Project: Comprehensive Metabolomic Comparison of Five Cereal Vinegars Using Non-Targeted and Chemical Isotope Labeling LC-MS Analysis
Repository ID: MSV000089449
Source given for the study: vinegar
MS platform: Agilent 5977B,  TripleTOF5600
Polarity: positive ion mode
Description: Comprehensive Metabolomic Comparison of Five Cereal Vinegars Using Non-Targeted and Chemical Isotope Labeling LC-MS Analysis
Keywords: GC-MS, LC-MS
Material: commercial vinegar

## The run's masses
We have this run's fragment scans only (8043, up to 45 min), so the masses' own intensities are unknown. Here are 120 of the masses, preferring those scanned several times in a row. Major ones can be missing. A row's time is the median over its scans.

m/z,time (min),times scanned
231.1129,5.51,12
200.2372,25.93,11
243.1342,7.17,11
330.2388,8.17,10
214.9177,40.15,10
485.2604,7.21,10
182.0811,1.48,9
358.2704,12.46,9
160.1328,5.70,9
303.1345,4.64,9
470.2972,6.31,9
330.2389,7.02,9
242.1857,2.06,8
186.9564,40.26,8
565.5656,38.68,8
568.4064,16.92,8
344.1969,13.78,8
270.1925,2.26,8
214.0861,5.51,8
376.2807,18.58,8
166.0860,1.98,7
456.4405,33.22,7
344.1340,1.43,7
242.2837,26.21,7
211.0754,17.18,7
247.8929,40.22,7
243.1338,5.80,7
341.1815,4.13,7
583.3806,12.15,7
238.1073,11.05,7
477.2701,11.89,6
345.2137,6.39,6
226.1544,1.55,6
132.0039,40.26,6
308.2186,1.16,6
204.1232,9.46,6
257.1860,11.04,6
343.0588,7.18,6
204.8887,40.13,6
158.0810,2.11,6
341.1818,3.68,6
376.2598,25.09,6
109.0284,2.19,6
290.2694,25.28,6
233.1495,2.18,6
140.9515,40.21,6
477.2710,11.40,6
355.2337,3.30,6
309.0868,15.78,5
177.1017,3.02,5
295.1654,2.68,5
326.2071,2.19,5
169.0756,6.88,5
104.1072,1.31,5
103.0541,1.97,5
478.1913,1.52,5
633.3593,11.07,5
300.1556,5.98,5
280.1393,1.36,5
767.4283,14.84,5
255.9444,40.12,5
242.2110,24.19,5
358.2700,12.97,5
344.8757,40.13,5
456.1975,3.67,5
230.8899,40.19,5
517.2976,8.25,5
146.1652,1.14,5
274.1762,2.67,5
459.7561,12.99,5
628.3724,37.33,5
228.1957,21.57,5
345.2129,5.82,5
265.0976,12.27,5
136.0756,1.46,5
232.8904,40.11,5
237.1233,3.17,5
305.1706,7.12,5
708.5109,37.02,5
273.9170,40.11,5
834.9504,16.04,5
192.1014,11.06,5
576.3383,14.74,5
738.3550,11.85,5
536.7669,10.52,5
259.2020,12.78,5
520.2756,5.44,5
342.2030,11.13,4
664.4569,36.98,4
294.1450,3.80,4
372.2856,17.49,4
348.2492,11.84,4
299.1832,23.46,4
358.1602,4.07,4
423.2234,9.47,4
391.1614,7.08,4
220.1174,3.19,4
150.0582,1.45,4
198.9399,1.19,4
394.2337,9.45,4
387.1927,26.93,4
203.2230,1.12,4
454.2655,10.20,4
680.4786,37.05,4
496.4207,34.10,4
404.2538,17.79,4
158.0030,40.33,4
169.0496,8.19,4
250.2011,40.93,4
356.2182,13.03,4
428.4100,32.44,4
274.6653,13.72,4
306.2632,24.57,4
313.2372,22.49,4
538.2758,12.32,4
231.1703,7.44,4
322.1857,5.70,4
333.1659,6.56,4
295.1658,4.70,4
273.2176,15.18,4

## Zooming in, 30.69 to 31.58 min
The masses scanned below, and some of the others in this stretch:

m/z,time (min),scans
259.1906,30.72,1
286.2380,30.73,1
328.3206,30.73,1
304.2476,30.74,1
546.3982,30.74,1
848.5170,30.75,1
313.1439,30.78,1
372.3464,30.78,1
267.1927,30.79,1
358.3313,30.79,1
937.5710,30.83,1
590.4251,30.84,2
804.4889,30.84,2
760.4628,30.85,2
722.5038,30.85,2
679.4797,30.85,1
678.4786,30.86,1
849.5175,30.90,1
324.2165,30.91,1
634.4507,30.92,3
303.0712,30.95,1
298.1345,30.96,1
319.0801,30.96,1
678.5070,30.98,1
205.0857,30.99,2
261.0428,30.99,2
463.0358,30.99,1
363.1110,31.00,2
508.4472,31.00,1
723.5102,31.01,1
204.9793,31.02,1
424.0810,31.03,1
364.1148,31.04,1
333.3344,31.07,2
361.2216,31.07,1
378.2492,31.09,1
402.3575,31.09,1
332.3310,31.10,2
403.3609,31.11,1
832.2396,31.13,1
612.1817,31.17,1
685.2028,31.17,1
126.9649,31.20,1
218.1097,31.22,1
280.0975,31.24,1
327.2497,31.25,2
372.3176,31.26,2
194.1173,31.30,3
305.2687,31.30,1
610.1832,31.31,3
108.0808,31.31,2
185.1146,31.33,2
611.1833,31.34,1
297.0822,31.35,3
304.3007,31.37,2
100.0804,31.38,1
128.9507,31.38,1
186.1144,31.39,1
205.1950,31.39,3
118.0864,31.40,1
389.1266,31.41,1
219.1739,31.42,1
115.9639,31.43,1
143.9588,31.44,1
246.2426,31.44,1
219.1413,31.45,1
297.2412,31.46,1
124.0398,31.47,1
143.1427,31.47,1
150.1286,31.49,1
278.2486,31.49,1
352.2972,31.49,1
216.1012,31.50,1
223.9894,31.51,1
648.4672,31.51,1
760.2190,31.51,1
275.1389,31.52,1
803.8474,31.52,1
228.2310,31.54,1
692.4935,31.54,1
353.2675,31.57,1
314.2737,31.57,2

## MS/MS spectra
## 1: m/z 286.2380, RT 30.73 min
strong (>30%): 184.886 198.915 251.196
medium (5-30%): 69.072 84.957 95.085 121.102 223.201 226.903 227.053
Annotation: Low-mass fragments fit 95.085 C7H11+.

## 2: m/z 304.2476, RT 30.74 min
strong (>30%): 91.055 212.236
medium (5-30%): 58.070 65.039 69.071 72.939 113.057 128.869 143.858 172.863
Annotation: Candidate ion formulas, none certain: C16H34NO4+ 0.58. If C16H34NO4+: assigned ions: 212.236 C14H30N+, 91.055 C7H7+, 65.039 C5H5+.

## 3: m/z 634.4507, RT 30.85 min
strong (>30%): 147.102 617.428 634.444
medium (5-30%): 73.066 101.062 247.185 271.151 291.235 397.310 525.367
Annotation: Losses from the precursor: NH3 to 617.428. Low-mass fragments fit 147.102 C7H15O3+.

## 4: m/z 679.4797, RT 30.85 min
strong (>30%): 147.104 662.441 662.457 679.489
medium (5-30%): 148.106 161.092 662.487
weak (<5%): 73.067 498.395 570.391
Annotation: Losses from the precursor: NH3 to 662.457. Low-mass fragments fit 161.092 C6H13N2O3+.

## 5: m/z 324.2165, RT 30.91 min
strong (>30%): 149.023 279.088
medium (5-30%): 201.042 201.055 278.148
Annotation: The ion is C18H30NO4+. (p = 0.99). Class: Benzene and substituted derivatives.
Annotated peaks: 149.023: C8H5O3+

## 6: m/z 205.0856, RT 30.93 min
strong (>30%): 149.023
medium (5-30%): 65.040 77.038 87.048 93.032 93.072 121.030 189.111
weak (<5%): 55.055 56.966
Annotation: The ion is C12H13O3+. (p = 1.00).
Chance of each structure for C12H14O4 [M+H-H2O]+: Monobutyl phthalate, CCCCOC(=O)c1ccccc1C(=O)O (0.21); not listed (0.79)
Annotated peaks: 149.023: C8H5O3+ loss of C4H8; 77.038: C6H5+

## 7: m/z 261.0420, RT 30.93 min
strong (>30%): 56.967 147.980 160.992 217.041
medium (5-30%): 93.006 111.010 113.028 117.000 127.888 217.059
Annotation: Reads as calcium adduct ion (CaC12H13O4+). A better scan would help confirm this. (p = 0.78)

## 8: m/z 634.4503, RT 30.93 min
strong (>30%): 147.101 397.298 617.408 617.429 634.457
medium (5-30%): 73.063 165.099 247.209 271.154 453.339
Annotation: Likely formula C33H60O10 ([M+NH4]+, ion C33H64NO10+). A better scan would help confirm this. (p = 0.85).
Annotated peaks: 634.457: precursor; 617.429: C33H61O10+ loss of NH3; 397.298: C23H41O5+; 271.154: C14H23O5+; 147.101: C7H15O3+

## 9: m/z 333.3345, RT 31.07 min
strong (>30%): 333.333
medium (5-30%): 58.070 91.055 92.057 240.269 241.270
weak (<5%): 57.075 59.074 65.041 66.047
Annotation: Ion formula probably C23H42N+. What was isolated is the M+1 isotope of that ion.

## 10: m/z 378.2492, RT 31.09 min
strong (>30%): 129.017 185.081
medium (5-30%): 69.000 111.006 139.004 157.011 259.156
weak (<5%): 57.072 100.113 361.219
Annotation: Neutral formula C18H32O7 ([M+NH4]+); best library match Tributyl citrate, SMILES C(C)CCOC(=O)CC(O)(CC(=O)OCCCC)C(=O)OCCCC. Belongs to Organic acids and derivatives / Carboxylic acids and derivatives.
Annotated peaks: 259.156: C16H21NO2+•; 185.081: C9H13O4+

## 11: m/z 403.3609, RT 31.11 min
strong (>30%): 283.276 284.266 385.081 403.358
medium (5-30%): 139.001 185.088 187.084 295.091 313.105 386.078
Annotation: The ion is C23H48NO4+. What was isolated is the M+1 isotope of that ion.

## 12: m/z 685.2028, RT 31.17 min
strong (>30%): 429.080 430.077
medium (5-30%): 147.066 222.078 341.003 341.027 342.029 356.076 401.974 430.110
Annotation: Candidate ion formulas, none certain: C24H37N4O19+ 0.21.

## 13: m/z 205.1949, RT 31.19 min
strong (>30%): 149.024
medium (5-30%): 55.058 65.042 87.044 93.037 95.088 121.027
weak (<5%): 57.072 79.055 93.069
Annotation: Ion formula probably C15H25+. The call may need more than this one scan. Much of the strong signal is not assigned to this ion.

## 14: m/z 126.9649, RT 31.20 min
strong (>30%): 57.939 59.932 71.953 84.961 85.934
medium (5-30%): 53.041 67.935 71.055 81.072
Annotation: Likely inorganic or metal-containing ion. (p = 0.80)

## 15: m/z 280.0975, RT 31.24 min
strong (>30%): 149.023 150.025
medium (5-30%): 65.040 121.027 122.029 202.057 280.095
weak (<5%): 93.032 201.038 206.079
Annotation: Ion formula probably C17H14NO3+.

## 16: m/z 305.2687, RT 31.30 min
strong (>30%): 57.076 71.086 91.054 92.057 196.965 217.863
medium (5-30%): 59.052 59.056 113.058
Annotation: Low-mass fragments fit 91.054 C7H7+, 71.086 C5H11+. Commonly read as 91.054 (benzyl or tropylium), though other structures fit.

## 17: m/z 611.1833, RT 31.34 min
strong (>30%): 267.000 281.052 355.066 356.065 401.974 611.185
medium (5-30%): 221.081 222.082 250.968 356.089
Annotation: Likely siloxane background ion. (p = 0.95)

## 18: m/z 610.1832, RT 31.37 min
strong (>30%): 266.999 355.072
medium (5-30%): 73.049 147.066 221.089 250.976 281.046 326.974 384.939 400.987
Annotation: Likely siloxane background ion. A better scan would help confirm this. (p = 0.93)

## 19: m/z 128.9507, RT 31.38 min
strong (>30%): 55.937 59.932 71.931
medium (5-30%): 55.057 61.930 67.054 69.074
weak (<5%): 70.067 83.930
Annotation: Likely inorganic or metal-containing ion. (p = 0.80)

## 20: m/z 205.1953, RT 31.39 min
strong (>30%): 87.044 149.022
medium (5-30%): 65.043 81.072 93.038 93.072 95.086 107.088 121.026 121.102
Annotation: Ion formula probably C15H25+. The call may need more than this one scan. Much of the strong signal is not assigned to this ion.

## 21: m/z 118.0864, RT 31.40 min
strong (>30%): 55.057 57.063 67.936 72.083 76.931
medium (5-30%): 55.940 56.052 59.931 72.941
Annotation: The ion is C5H12NO2+. Much of the strong signal is not assigned to this ion.

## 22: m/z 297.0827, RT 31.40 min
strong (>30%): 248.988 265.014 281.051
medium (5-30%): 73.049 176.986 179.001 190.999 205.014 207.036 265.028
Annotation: Likely siloxane background ion. (p = 0.95)

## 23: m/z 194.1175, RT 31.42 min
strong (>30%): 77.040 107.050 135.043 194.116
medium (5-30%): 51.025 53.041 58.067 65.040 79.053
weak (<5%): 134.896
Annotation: Ion formula probably C11H16NO2+. The call may need more than this one scan.

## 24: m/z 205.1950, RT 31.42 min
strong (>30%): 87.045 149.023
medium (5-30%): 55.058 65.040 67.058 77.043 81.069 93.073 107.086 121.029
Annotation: Ion formula probably C15H25+. The call may need more than this one scan. Much of the strong signal is not assigned to this ion.

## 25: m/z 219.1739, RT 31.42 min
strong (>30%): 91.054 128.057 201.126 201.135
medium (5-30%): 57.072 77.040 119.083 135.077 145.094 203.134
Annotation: Low-mass fragments fit 91.054 C7H7+. Commonly read as 91.054 (benzyl or tropylium), though other structures fit.

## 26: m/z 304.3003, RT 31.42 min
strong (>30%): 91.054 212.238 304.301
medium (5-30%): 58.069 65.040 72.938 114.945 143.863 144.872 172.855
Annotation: [M]+ of C21H38N: Benzododecinium, CCCCCCCCCCCC[N+](C)(C)Cc1ccccc1, or an isomer much like it. (p = 0.90). Class: Benzene and substituted derivatives. A better scan would help confirm this.
Annotated peaks: 304.301: precursor; 212.238: C14H30N+ loss of C7H8; 91.054: C7H7+

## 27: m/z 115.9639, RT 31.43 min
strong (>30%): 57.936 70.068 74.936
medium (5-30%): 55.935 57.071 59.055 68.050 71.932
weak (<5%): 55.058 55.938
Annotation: Not annotated.

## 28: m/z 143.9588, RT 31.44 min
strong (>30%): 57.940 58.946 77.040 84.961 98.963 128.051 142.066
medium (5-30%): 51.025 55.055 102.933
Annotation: No confident match or formula.

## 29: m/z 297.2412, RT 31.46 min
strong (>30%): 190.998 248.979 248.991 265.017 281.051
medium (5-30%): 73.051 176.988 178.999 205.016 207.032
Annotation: Likely siloxane background ion. (p = 0.95)

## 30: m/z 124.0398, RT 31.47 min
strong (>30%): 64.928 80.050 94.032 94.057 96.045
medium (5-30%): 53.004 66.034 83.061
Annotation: [M+H]+ of C6H5NO2; best candidate, uncertain: nicotinic acid, O=C(O)c1cccnc1.

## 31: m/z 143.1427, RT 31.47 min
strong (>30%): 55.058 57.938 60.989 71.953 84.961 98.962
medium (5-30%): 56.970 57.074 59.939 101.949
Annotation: Likely formula C9H18O ([M+H]+, ion C9H19O+). Much of the strong signal is not assigned to this ion.

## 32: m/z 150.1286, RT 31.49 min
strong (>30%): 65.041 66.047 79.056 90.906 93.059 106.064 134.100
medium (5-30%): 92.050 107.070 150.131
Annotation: Low-mass fragments fit 92.050 C6H6N+.

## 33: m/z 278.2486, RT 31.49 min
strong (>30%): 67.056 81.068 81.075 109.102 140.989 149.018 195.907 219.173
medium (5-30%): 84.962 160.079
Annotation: Ion formula probably C18H32NO+. A better scan would help confirm this.

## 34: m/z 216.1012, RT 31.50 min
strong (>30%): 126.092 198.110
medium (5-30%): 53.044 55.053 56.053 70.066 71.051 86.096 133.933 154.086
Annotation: Low-mass fragments fit 126.092 C7H12NO+, 70.066 C4H8N+, 55.053 C4H7+. Commonly read as 70.066 (proline immonium), though other structures fit.

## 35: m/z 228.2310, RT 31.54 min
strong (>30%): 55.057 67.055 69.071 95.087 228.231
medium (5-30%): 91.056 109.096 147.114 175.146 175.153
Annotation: Low-mass fragments fit 69.071 C5H9+.

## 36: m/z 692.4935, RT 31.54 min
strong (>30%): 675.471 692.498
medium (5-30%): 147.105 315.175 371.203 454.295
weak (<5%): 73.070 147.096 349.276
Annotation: Losses from the precursor: NH3 to 675.471.

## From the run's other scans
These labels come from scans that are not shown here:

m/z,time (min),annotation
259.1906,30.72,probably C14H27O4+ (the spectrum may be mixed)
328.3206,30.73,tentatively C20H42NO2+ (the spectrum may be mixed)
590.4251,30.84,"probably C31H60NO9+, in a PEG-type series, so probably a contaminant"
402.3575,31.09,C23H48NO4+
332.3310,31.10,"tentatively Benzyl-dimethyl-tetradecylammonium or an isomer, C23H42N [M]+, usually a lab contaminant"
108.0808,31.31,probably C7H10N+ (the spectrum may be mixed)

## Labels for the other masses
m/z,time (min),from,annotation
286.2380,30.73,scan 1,unknown
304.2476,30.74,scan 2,unknown
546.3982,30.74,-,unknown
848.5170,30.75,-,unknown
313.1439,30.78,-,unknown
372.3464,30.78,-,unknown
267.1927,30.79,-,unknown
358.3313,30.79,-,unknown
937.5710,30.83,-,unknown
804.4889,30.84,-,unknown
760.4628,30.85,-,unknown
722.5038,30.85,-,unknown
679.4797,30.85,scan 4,unknown
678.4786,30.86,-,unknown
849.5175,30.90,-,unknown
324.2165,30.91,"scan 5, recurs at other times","C18H30NO4+ (perhaps background, or a peak's tail)"
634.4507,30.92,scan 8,"probably C33H60O10 [M+NH4]+, in a PEG-type series, so probably a contaminant"
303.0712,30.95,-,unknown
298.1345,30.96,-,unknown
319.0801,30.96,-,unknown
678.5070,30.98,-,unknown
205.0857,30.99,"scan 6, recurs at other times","C12H13O3+ (perhaps background, or a peak's tail)"
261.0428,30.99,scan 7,probably a calcium adduct ion
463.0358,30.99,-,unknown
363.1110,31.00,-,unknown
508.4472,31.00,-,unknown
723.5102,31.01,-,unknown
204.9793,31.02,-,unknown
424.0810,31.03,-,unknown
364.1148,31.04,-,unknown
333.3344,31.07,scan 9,perhaps an isotope peak of C23H42N+
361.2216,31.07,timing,"probably [M+H]+ of the molecule that gives 378.2492 (putatively Tributyl citrate), usually a lab contaminant"
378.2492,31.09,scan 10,"putatively Tributyl citrate, C18H32O7 [M+NH4]+, usually a lab contaminant"
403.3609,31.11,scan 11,perhaps an isotope peak of C23H48NO4+
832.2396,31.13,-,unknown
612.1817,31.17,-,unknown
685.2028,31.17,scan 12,unknown
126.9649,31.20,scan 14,probably an inorganic or metal-containing ion
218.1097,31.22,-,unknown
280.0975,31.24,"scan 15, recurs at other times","tentatively C17H14NO3+ (perhaps background, or a peak's tail)"
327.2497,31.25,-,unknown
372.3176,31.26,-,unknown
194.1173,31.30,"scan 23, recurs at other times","tentatively C11H16NO2+ (perhaps background, or a peak's tail)"
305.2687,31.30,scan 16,unknown
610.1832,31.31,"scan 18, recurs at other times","probably a siloxane background ion (perhaps background, or a peak's tail)"
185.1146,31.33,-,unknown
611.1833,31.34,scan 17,probably a siloxane background ion
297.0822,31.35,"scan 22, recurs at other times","probably a siloxane background ion (perhaps background, or a peak's tail)"
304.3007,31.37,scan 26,"likely Benzododecinium or an isomer, C21H38N [M]+, usually a lab contaminant"
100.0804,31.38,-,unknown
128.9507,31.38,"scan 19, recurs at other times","probably an inorganic or metal-containing ion (perhaps background, or a peak's tail)"
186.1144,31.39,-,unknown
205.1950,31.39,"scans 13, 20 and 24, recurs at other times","tentatively C15H25+ (the spectrum may be mixed) (perhaps background, or a peak's tail)"
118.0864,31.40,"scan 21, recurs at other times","probably C5H12NO2+ (the spectrum may be mixed) (perhaps background, or a peak's tail)"
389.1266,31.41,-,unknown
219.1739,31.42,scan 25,unknown
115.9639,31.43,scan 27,unknown
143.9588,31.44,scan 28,unknown
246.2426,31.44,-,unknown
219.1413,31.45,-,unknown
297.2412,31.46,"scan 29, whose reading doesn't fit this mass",unknown
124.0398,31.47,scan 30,"tentatively nicotinic acid, C6H5NO2 [M+H]+"
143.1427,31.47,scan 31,probably C9H18O [M+H]+ (the spectrum may be mixed)
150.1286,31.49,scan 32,unknown
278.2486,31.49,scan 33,tentatively C18H32NO+
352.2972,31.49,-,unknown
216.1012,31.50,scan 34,unknown
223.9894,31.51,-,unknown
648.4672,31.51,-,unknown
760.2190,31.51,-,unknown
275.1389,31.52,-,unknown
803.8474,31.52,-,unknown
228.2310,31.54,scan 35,unknown
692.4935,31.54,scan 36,unknown
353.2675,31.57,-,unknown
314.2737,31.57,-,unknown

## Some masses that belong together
- At 31.09 min, 2 masses probably come from one molecule, putatively Tributyl citrate (C18H32O7), usually a lab contaminant: 378.2492 [M+NH4]+ and 361.2216 [M+H]+.